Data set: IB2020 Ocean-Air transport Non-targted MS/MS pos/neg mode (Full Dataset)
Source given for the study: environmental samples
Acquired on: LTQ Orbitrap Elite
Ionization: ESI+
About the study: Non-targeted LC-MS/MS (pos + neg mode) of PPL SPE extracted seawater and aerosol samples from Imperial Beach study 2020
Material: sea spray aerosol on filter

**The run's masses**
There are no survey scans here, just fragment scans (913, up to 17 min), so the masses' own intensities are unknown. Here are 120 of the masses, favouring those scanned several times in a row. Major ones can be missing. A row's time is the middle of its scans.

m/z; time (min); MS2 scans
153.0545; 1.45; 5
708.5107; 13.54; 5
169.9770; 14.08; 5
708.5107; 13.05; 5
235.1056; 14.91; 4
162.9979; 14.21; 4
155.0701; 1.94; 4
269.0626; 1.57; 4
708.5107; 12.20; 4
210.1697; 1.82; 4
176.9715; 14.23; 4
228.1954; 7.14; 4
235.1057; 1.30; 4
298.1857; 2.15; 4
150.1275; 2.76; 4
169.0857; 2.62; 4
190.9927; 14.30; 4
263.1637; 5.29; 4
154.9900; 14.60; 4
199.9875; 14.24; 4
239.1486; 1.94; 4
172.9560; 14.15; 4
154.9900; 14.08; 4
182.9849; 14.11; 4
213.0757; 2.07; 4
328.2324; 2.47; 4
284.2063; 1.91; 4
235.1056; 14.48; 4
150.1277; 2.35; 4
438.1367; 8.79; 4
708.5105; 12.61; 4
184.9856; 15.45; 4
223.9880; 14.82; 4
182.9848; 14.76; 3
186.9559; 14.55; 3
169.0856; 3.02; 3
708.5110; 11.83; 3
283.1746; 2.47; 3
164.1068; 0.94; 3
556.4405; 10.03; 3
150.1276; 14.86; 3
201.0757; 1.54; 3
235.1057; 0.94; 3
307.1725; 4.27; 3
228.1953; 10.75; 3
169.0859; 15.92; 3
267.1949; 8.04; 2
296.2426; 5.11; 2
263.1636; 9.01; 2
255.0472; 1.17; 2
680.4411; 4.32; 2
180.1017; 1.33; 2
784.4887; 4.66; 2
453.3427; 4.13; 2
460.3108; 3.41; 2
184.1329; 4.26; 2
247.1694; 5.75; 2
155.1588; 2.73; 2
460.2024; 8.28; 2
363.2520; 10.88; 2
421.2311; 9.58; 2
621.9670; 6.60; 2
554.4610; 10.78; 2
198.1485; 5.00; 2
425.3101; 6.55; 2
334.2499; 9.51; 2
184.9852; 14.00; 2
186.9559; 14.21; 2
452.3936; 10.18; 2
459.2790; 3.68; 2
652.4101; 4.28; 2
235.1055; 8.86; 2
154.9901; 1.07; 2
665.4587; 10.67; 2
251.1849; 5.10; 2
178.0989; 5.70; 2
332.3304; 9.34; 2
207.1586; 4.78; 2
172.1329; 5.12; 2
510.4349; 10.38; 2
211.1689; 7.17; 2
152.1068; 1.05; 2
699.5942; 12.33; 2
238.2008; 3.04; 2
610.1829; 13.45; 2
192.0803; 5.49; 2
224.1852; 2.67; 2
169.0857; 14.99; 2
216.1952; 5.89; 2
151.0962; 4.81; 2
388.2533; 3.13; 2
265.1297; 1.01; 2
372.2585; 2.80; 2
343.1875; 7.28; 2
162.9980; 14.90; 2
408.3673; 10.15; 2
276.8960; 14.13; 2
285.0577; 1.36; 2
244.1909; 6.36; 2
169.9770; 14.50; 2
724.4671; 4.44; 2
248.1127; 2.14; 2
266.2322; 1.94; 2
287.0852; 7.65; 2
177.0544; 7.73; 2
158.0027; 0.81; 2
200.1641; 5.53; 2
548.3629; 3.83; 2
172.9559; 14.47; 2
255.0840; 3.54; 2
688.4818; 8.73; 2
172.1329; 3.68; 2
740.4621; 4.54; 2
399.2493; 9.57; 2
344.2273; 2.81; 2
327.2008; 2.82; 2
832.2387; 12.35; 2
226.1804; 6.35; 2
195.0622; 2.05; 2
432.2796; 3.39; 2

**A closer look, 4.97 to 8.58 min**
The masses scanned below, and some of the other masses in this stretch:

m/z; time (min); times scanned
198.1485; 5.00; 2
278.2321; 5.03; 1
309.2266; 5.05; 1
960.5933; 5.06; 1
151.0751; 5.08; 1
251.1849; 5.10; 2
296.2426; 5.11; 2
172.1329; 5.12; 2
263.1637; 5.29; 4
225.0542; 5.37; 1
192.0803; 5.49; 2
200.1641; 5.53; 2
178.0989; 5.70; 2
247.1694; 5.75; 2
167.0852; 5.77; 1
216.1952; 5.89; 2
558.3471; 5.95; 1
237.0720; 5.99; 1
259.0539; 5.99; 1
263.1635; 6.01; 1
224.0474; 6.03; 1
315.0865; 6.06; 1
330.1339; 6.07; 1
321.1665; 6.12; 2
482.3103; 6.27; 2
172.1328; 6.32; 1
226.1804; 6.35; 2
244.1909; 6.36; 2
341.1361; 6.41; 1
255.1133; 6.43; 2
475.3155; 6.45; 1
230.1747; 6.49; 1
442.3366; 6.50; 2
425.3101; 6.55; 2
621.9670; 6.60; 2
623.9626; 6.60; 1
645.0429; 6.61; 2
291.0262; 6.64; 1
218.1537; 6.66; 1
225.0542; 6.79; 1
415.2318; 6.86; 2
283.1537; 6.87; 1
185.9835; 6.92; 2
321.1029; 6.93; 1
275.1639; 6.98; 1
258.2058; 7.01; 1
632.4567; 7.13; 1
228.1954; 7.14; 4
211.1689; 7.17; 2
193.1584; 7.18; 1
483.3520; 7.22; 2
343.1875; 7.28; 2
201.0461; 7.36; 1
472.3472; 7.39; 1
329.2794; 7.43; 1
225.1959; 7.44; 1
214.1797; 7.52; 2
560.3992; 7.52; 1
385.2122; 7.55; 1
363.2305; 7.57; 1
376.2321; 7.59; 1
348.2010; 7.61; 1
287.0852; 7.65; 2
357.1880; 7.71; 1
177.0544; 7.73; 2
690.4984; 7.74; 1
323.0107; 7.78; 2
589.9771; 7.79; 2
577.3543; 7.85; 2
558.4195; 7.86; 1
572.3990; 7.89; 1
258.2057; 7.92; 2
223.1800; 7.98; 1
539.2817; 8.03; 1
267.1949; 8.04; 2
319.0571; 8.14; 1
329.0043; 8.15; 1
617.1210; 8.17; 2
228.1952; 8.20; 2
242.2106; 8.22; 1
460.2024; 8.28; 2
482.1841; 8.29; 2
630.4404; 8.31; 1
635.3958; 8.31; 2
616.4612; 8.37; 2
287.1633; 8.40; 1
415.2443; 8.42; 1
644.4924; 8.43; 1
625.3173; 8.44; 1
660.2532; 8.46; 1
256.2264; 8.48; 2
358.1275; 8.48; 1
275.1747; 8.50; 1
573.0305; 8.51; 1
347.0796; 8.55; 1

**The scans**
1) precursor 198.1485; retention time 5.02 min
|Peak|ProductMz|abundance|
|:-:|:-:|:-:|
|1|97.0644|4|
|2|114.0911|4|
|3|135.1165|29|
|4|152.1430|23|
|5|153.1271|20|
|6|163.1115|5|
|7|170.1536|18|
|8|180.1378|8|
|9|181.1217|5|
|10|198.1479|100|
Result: Assigned ions: 153.1271 C10H17O+, 152.1430 C10H18N+, 135.1165 C10H15+. Composition C11H20NO2+; not identified further.

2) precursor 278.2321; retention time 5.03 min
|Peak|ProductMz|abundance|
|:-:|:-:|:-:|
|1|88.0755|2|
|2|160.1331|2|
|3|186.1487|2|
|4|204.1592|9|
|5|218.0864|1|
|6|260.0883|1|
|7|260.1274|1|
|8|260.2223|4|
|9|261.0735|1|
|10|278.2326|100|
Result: Fragment formulas: 204.1592 C10H22NO3+, 160.1331 C8H18NO2+, 88.0755 C4H10NO+. Tentative composition C14H32NO4+.
Structure candidates for C14H31NO4 [M+H]+, most likely first: 1-Deoxy-1-(nonylamino)pentitol, CCCCCCCCCNCC(O)C(O)C(O)CO 13%; 1-butoxy-3-[(3-butoxy-2-hydroxypropyl)amino]propan-2-ol, CCCCOCC(O)CNCC(O)COCCCC 10%; not listed 77%

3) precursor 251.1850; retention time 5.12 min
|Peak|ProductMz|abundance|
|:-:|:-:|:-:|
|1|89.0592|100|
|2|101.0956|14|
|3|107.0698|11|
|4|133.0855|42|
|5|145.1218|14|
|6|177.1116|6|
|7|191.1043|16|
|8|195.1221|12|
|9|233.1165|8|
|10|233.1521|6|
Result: Fragment formulas: 133.0855 C6H13O3+, 89.0592 C4H9O2+. C12H26O5, [M+H]+: Tetraethyleneglycol monobutyl ether or an isomer (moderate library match). CCCCOCCOCCOCCOCCO

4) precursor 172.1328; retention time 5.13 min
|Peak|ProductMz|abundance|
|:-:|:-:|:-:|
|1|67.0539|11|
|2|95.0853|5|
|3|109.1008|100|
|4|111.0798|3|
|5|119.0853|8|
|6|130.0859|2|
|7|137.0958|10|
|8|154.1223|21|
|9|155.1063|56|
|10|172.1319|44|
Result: Peaks explained: 155.1063 C9H15O2+, 154.1223 C9H16NO+, 137.0958 C9H13O+, 119.0853 C9H11+, 109.1008 C8H13+, 67.0539 C5H7+. Composition C9H18NO2+; not identified further. Class: Lactones.

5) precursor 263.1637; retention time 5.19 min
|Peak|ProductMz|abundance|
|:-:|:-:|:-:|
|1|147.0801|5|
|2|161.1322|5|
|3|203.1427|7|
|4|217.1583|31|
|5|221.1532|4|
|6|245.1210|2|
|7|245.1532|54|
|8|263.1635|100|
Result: Assigned ions: 245.1532 C16H21O2+, 217.1583 C15H21O+, 203.1427 C14H19O+. Ion C16H23O3+, likely [M+H]+ of C16H22O3; structure open.

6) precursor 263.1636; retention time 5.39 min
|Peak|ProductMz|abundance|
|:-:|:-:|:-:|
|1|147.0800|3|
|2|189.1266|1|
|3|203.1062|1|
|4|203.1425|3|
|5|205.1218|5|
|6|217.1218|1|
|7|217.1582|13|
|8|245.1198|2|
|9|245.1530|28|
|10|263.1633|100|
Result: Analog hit: delta-CEHC | Cc1cc(O)cc2c1OC(C)(CCC(=O)O)CC2 | [M+H-H2O]+ | delta +30.0470 | +C2H6. Ion formula C16H23O3+. Treat the relationship as a lead only.

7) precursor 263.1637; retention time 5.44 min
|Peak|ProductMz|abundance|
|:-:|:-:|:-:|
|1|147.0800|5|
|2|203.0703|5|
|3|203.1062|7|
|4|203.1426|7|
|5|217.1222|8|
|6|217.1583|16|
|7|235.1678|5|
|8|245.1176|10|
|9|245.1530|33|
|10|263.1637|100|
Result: Fragment formulas: 245.1530 C16H21O2+, 217.1583 C15H21O+. Composition C16H23O3+; not identified further.

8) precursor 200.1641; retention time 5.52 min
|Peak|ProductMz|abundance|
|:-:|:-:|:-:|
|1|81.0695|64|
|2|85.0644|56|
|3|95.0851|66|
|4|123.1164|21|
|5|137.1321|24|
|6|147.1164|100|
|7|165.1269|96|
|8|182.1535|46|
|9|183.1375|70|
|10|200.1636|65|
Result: Fragments: 183.1375 C11H19O2+, 165.1269 C11H17O+, 147.1164 C11H15+, 95.0851 C7H11+. Composition C11H22NO2+; not identified further.

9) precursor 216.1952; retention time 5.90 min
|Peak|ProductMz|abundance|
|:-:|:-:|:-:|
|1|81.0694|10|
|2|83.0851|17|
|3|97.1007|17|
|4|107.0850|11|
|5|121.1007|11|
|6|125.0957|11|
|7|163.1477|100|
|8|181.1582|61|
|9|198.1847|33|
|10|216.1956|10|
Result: Assigned ions: 181.1582 C12H21O+, 163.1477 C12H19+. Composition C12H26NO2+; not identified further.

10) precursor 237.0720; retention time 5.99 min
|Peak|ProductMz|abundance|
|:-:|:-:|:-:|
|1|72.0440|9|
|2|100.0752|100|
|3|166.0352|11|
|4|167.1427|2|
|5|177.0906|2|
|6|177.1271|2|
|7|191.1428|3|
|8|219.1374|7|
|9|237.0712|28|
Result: Tentative formulas, best first: C8H17N2O2S2+ 0.18. By mass alone: 72.0440 C3H6NO+.

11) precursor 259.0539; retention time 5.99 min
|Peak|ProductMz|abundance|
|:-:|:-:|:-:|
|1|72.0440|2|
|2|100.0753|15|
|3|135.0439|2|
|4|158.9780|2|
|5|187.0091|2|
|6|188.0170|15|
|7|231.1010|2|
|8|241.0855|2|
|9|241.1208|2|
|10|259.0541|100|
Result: By mass alone: 100.0753 C5H10NO+, 72.0440 C3H6NO+.

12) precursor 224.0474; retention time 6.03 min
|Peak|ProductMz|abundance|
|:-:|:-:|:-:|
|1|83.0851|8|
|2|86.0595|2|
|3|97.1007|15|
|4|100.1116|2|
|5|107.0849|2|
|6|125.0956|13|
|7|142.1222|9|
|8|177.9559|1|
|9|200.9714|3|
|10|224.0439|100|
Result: By mass alone: 107.0849 C8H11+, 86.0595 C4H8NO+.

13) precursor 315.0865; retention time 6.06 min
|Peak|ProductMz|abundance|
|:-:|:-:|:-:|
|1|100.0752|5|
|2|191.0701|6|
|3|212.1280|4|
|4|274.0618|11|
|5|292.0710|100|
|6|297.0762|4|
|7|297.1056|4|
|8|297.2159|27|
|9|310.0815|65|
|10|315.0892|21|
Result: Tentative composition C15H17ClN2NaO2+. Another ion of the same compound would help confirm this. Some main peaks are unassigned, so the spectrum may be mixed.

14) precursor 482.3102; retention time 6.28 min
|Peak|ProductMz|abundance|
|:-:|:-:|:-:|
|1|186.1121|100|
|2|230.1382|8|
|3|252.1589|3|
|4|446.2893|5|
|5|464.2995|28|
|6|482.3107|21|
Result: Fragments: 464.2995 C26H42NO6+, 230.1382 C11H20NO4+, 186.1121 C9H16NO3+. Composition C26H44NO7+; not identified further.

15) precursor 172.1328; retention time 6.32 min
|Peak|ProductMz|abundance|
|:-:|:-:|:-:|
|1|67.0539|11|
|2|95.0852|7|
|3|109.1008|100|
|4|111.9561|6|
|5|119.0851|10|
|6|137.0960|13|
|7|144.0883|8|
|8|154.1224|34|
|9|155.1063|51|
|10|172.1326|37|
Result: Assigned ions: 155.1063 C9H15O2+, 154.1224 C9H16NO+, 137.0960 C9H13O+, 109.1008 C8H13+. Composition C9H18NO2+; not identified further. Class: Lactones.

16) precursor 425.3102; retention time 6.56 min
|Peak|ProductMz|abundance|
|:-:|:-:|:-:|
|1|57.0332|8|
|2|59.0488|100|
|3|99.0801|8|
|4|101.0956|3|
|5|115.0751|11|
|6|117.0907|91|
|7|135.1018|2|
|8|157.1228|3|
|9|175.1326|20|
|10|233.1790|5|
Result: Fragments: 175.1326 C9H19O3+, 117.0907 C6H13O2+, 115.0751 C6H11O2+, 59.0488 C3H7O+. Putatively PPG (7) (C21H44O8, [M+H]+): CC(O)COC(C)COC(C)COC(C)COC(C)COC(C)COC(C)CO. Class: Organooxygen compounds.

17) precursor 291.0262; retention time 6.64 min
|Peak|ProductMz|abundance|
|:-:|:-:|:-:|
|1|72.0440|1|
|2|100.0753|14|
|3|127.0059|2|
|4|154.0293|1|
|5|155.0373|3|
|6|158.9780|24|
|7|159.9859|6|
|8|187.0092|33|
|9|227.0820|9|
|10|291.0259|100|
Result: Assigned ions: 227.0820 C8H16N2NaO2S+, 159.9859 C3H7NNaOS2+, 100.0753 C5H10NO+. Tentative composition C8H16N2NaO2S3+.

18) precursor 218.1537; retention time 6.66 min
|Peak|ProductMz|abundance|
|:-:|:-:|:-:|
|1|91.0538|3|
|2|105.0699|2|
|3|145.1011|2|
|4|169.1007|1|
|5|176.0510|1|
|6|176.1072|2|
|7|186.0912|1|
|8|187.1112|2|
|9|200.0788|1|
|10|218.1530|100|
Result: Assigned product ions: 187.1112 C13H15O+, 91.0538 C7H7+. Tentative composition C14H20NO+.

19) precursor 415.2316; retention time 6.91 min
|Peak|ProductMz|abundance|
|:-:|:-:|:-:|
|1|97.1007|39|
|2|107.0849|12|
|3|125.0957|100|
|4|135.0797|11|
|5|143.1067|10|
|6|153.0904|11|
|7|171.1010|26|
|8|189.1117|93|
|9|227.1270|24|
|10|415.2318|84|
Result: Assigned product ions: 189.1117 C9H17O4+, 125.0957 C8H13O+. Composition C21H35O8+; not identified further.

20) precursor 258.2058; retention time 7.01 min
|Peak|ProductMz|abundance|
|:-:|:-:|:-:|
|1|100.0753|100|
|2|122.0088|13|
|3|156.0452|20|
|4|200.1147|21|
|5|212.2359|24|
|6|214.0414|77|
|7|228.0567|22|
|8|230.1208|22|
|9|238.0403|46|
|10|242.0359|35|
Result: Tentative composition C14H28NO3+.

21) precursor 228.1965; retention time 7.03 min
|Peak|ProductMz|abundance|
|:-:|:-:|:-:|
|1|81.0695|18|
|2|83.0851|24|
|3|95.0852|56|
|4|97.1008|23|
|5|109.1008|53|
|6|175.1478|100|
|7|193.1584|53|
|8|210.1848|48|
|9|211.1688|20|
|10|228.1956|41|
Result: Fragment formulas: 210.1848 C13H24NO+, 193.1584 C13H21O+, 175.1478 C13H19+, 109.1008 C8H13+, 95.0852 C7H11+, 83.0851 C6H11+. Ion C13H26NO2+, likely [M+H]+ of C13H25NO2; structure open. Class: Fatty Acyls.
Structure candidates for C13H25NO2 [M+H]+, most likely first: 13-aminotridec-8-enoic acid, NCCCCC=CCCCCCCC(=O)O 32%; not listed 68%

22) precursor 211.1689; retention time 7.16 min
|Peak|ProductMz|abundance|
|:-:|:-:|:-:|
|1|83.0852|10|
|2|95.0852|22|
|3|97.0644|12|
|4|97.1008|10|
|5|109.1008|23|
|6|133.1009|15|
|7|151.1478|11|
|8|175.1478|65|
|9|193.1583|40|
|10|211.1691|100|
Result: Elutes with scan 21, and together they fit one molecule, C13H25NO2, as [M+H]+ there and [M+H-NH3]+ here. So this ion is probably C13H23O2+.

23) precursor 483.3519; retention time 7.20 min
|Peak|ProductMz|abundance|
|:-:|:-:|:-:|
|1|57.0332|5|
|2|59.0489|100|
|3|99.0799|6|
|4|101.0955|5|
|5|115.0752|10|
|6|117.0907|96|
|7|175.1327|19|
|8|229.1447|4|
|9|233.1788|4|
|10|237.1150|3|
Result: Fragments: 175.1327 C9H19O3+, 117.0907 C6H13O2+, 115.0752 C6H11O2+, 59.0489 C3H7O+. C24H50O9, seen as [M+H]+. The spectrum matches PPG (8), CC(O)COC(C)COC(C)COC(C)COC(C)COC(C)COC(C)COC(C)CO (MSI level 2). Class: Organooxygen compounds.

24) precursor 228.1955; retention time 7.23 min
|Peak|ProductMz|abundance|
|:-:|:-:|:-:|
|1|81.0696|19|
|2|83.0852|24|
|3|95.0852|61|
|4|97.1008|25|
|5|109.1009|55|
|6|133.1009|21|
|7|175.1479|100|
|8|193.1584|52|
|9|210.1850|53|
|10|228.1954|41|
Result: Composition C13H26NO2+; not identified further. Class: Fatty Acyls.

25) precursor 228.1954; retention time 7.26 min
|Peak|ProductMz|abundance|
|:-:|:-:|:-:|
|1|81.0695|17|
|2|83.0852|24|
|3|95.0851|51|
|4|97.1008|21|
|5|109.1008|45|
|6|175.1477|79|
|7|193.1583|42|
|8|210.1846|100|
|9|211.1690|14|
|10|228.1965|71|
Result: Assigned product ions: 210.1846 C13H24NO+, 175.1477 C13H19+. Composition C13H26NO2+; not identified further. Class: Fatty Acyls.

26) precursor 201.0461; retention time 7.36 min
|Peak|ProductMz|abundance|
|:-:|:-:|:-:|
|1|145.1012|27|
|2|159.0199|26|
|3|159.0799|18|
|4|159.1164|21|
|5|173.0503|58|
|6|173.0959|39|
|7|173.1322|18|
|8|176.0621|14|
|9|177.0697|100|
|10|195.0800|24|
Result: Tentative composition C12H10OP+. Another ion of the same compound would help confirm this.

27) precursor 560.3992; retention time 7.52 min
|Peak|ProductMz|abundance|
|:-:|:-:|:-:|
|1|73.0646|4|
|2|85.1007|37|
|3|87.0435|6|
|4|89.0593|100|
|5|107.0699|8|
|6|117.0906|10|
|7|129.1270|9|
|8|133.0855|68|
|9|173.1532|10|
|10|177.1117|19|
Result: Fragments: 133.0855 C6H13O3+, 89.0593 C4H9O2+, 85.1007 C6H13+. Tentatively CCCCCCOCCOCCOCCOCCOCCOCCOCCOCCOCCOCCO (C26H54O11, [M+NH4]+). Class: Organooxygen compounds.
Structure candidates for C26H54O11 [M+NH4]+, most likely first: CCCCCCOCCOCCOCCOCCOCCOCCOCCOCCOCCOCCO 52%; CCC(C)CCOCCOCCOCCOCCOCCOCCOCCOCCOCCOCCO (in silico) 3%; not listed 45%

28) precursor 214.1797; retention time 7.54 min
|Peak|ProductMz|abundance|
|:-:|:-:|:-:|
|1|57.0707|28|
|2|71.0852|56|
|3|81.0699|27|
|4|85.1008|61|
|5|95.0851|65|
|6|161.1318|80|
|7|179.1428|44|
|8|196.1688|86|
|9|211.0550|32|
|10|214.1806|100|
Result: Fragments: 196.1688 C12H22NO+, 161.1318 C12H17+, 95.0851 C7H11+, 85.1008 C6H13+. Composition C12H24NO2+; not identified further.

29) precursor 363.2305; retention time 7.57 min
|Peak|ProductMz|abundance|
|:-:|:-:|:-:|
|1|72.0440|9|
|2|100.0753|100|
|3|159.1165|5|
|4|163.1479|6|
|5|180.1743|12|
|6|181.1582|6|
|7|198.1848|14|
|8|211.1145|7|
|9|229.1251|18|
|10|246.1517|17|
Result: Tentative formulas, best first: C17H35N2O4S+ 0.31. By mass alone: 163.1479 C12H19+, 159.1165 C12H15+, 100.0753 C5H10NO+, 72.0440 C3H6NO+.

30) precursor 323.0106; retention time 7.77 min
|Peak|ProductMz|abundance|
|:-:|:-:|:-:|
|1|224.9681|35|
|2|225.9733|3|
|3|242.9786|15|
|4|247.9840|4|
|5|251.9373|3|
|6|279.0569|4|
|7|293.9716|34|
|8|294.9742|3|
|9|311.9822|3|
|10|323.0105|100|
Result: Reads as inorganic or metal-containing ion.

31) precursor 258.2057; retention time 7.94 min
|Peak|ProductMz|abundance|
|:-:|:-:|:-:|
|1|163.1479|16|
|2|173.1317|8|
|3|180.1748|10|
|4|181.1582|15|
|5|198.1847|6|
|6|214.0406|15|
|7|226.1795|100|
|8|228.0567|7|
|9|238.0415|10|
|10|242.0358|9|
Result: Peaks explained: 226.1795 C13H24NO2+, 198.1847 C12H24NO+, 181.1582 C12H21O+, 180.1748 C12H22N+, 173.1317 C13H17+, 163.1479 C12H19+. Ion C14H28NO3+, likely [M+H]+ of C14H27NO3; structure open. Class: Fatty Acyls.
Structure candidates for C14H27NO3 [M+H]+, most likely first: COC(=O)CCCCCCCCCCCC(N)=O (in silico) 8%; 14-amino-14-oxotetradecanoic acid, NC(=O)CCCCCCCCCCCCC(=O)O (in silico) 3%; not listed 89%

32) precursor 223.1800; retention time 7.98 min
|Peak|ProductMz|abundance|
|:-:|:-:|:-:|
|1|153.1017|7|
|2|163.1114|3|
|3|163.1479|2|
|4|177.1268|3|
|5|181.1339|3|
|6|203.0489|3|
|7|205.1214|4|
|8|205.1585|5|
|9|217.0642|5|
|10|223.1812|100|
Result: Precursor loses C3H6 to 181.1339. By mass alone: 163.1479 C12H19+, 163.1114 C11H15O+, 153.1017 C8H13N2O+.

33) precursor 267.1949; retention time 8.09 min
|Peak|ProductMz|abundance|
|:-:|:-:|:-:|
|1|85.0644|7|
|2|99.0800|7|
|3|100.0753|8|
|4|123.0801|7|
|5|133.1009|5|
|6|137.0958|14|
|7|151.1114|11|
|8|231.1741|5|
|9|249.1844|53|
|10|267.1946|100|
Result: Fragment formulas: 249.1844 C16H25O2+, 151.1114 C10H15O+, 137.0958 C9H13O+, 85.0644 C5H9O+. Composition C16H27O3+; not identified further.
Structure candidates for C16H26O3 [M+H]+, most likely first: 5-Pentyl-2-furanheptanoic acid, CCCCCc1ccc(CCCCCCC(=O)O)o1 10%; 3,4-Dimethyl-5-propyl-2-furanheptanoic acid, CCCc1oc(CCCCCCC(=O)O)c(C)c1C 3%; not listed 87%

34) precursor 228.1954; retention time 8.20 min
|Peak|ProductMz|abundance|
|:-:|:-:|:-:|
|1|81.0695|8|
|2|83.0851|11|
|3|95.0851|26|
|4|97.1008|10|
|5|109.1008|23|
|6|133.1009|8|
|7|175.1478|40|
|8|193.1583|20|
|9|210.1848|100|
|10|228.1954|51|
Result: Fragments: 210.1848 C13H24NO+, 175.1478 C13H19+. Composition C13H26NO2+; not identified further. Class: Fatty Acyls.

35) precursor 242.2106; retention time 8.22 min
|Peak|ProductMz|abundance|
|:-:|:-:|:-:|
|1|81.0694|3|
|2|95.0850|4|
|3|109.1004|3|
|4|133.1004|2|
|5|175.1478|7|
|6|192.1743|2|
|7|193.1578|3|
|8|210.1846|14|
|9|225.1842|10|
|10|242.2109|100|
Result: Assigned product ions: 225.1842 C14H25O2+, 210.1846 C13H24NO+, 193.1578 C13H21O+, 175.1478 C13H19+, 109.1004 C8H13+, 95.0850 C7H11+. Tentatively methyl (Z)-13-aminotridec-8-enoate, COC(=O)CCCCCCC=CCCCCN or a related isomer (C14H27NO2, [M+H]+).

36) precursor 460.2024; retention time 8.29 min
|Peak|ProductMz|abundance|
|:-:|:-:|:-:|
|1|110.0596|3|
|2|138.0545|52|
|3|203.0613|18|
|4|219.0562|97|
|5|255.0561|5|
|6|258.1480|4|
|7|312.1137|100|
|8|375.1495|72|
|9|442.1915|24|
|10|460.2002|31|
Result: Best formula C28H30NO3P as [M+H]+; not identified further.

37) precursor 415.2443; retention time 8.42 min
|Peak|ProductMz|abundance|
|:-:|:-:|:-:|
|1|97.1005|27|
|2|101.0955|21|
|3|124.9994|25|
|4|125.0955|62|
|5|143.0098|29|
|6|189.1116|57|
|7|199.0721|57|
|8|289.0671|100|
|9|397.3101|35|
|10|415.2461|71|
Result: Ion C18H40O8P+, likely [M+H]+ of C18H39O8P; structure open. Class: Organic phosphoric acids and derivatives. A better scan would help confirm this.

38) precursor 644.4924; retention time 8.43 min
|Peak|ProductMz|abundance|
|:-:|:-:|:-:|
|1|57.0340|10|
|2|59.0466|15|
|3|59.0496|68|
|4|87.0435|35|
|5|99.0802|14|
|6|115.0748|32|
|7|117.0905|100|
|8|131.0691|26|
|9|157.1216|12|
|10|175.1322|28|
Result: Peaks explained: 117.0905 C6H13O2+, 59.0496 C3H7O+. Tentative composition C32H70NO11+.
Structure candidates for C32H66O11 [M+NH4]+, most likely first: CCOC(C)COC(C)COC(C)COC(C)COC(C)COC(C)COC(C)COC(C)COC(C)COC(C)CO 22%; CCOCC(C)OCC(C)OCC(C)OCC(C)OCC(C)OCC(C)OCC(C)OCC(C)OCC(C)OCC(C)O (in silico) 5%; not listed 73%

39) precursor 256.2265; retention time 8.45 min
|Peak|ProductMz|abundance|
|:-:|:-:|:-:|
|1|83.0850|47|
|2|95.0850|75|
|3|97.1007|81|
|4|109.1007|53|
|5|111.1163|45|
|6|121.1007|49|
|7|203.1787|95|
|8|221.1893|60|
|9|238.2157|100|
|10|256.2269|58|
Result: Peaks explained: 238.2157 C15H28NO+, 203.1787 C15H23+. Composition C15H30NO2+; not identified further.

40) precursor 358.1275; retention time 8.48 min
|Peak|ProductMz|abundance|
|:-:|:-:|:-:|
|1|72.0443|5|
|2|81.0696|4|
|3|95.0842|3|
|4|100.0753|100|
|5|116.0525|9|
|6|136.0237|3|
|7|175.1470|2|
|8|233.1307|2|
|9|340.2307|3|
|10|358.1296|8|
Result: Fragments: 100.0753 C5H10NO+, 72.0443 C3H6NO+. Tentative composition C19H20NO6+.

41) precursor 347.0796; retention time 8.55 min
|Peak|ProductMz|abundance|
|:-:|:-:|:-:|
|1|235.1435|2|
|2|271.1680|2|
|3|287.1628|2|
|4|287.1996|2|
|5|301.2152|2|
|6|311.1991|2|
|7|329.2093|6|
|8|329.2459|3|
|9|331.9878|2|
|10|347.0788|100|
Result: Unassigned.

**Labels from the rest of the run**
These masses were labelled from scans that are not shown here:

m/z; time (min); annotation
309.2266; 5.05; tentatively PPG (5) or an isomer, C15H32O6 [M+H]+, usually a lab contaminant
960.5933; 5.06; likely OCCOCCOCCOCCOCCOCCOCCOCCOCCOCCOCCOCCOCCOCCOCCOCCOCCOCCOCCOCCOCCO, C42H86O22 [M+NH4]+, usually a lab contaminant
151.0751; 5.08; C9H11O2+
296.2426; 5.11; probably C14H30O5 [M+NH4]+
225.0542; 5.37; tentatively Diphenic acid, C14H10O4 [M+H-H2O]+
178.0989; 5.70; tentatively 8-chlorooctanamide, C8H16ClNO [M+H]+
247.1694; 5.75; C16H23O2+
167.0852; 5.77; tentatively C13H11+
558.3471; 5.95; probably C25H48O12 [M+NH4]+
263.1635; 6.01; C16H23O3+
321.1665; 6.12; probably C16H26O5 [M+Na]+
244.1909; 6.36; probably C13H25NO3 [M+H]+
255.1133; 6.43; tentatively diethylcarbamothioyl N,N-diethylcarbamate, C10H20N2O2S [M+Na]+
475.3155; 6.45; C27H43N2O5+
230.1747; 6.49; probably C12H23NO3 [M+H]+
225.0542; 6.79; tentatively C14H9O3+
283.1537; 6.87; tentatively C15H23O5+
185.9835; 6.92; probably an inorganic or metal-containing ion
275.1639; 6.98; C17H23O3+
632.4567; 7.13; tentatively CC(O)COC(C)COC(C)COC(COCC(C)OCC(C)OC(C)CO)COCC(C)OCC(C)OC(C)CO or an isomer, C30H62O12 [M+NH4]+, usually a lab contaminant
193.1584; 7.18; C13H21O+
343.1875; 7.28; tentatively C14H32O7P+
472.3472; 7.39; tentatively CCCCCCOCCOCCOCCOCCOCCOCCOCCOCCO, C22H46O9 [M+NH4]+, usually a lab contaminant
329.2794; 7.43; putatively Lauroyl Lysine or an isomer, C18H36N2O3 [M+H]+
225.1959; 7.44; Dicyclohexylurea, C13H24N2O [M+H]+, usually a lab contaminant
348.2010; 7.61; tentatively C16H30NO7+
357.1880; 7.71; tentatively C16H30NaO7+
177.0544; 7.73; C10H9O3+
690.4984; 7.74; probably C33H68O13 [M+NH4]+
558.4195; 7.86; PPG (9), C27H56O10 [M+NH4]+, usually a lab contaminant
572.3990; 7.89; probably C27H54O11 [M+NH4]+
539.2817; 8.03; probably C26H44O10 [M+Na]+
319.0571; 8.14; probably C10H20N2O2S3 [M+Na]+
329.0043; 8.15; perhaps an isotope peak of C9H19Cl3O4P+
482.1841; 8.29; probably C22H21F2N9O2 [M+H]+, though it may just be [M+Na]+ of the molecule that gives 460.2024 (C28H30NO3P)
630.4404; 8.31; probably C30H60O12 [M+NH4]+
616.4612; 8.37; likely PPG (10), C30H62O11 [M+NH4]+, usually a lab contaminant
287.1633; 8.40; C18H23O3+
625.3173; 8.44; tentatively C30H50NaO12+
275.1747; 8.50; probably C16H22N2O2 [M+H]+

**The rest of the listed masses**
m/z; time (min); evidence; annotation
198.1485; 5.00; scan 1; C11H20NO2+
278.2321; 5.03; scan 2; tentatively C14H32NO4+
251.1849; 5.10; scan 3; tentatively Tetraethyleneglycol monobutyl ether or an isomer, C12H26O5 [M+H]+, usually a lab contaminant
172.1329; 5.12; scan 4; C9H18NO2+
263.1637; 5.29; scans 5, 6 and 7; probably C16H22O3 [M+H]+
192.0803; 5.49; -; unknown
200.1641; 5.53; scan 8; C11H22NO2+
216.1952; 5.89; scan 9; C12H26NO2+
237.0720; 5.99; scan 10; unknown
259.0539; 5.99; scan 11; unknown
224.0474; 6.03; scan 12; unknown
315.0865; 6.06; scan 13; tentatively C15H17ClN2NaO2+ (the spectrum may be mixed)
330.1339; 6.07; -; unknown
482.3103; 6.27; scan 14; C26H44NO7+
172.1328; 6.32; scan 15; C9H18NO2+
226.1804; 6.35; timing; probably [M+H-H2O]+ of the molecule that gives 244.1909 (C13H25NO3)
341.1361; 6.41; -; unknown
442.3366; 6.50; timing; probably [M+NH4]+ of the molecule that gives 425.3101 (putatively PPG (7)), usually a lab contaminant
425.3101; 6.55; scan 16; putatively PPG (7), C21H44O8 [M+H]+, usually a lab contaminant
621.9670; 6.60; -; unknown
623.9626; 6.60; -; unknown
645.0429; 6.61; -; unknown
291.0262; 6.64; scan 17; tentatively C8H16N2NaO2S3+
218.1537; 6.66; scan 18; tentatively C14H20NO+
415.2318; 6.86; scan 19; C21H35O8+
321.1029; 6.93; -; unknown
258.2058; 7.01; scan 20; tentatively C14H28NO3+
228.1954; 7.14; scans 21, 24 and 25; probably C13H25NO2 [M+H]+
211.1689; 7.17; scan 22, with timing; probably [M+H-NH3]+ of the molecule that gives 228.1954 (C13H25NO2)
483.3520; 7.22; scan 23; putatively PPG (8), C24H50O9 [M+H]+, usually a lab contaminant
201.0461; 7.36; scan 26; tentatively C12H10OP+
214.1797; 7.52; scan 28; C12H24NO2+
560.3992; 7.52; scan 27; tentatively CCCCCCOCCOCCOCCOCCOCCOCCOCCOCCOCCOCCO, C26H54O11 [M+NH4]+, usually a lab contaminant
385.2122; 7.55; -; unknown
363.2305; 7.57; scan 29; unknown
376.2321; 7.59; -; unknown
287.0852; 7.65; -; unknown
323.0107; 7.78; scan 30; probably an inorganic or metal-containing ion
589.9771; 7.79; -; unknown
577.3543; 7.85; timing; probably [M+Na]+ of the molecule that gives 572.3990 (C27H54O11)
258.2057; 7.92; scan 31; probably C14H27NO3 [M+H]+
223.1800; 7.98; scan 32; unknown
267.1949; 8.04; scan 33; C16H27O3+
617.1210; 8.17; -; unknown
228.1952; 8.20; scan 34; C13H26NO2+
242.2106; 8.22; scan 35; tentatively methyl (Z)-13-aminotridec-8-enoate or an isomer, C14H27NO2 [M+H]+
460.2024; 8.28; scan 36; probably C28H30NO3P [M+H]+
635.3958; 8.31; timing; probably [M+Na]+ of the molecule that gives 630.4404 (C30H60O12)
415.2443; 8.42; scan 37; probably C18H39O8P [M+H]+
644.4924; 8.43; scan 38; tentatively C32H70NO11+
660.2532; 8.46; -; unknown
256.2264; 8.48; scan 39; C15H30NO2+
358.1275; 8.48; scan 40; tentatively C19H20NO6+
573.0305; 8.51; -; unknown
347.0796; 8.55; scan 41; unknown

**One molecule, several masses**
- At 6.36 min, 2 masses probably come from one molecule, C13H25NO3: 244.1909 [M+H]+ and 226.1804 [M+H-H2O]+.
- At 6.55 min, 2 masses probably come from one molecule, putatively PPG (7) (C21H44O8), usually a lab contaminant: 425.3101 [M+H]+ and 442.3366 [M+NH4]+.
- At 7.14 min, 2 masses probably come from one molecule, C13H25NO2: 228.1954 [M+H]+ and 211.1689 [M+H-NH3]+.
- At 7.89 min, 2 masses probably come from one molecule, C27H54O11: 572.3990 [M+NH4]+ and 577.3543 [M+Na]+.
- At 8.31 min, 2 masses probably come from one molecule, C30H60O12: 630.4404 [M+NH4]+ and 635.3958 [M+Na]+.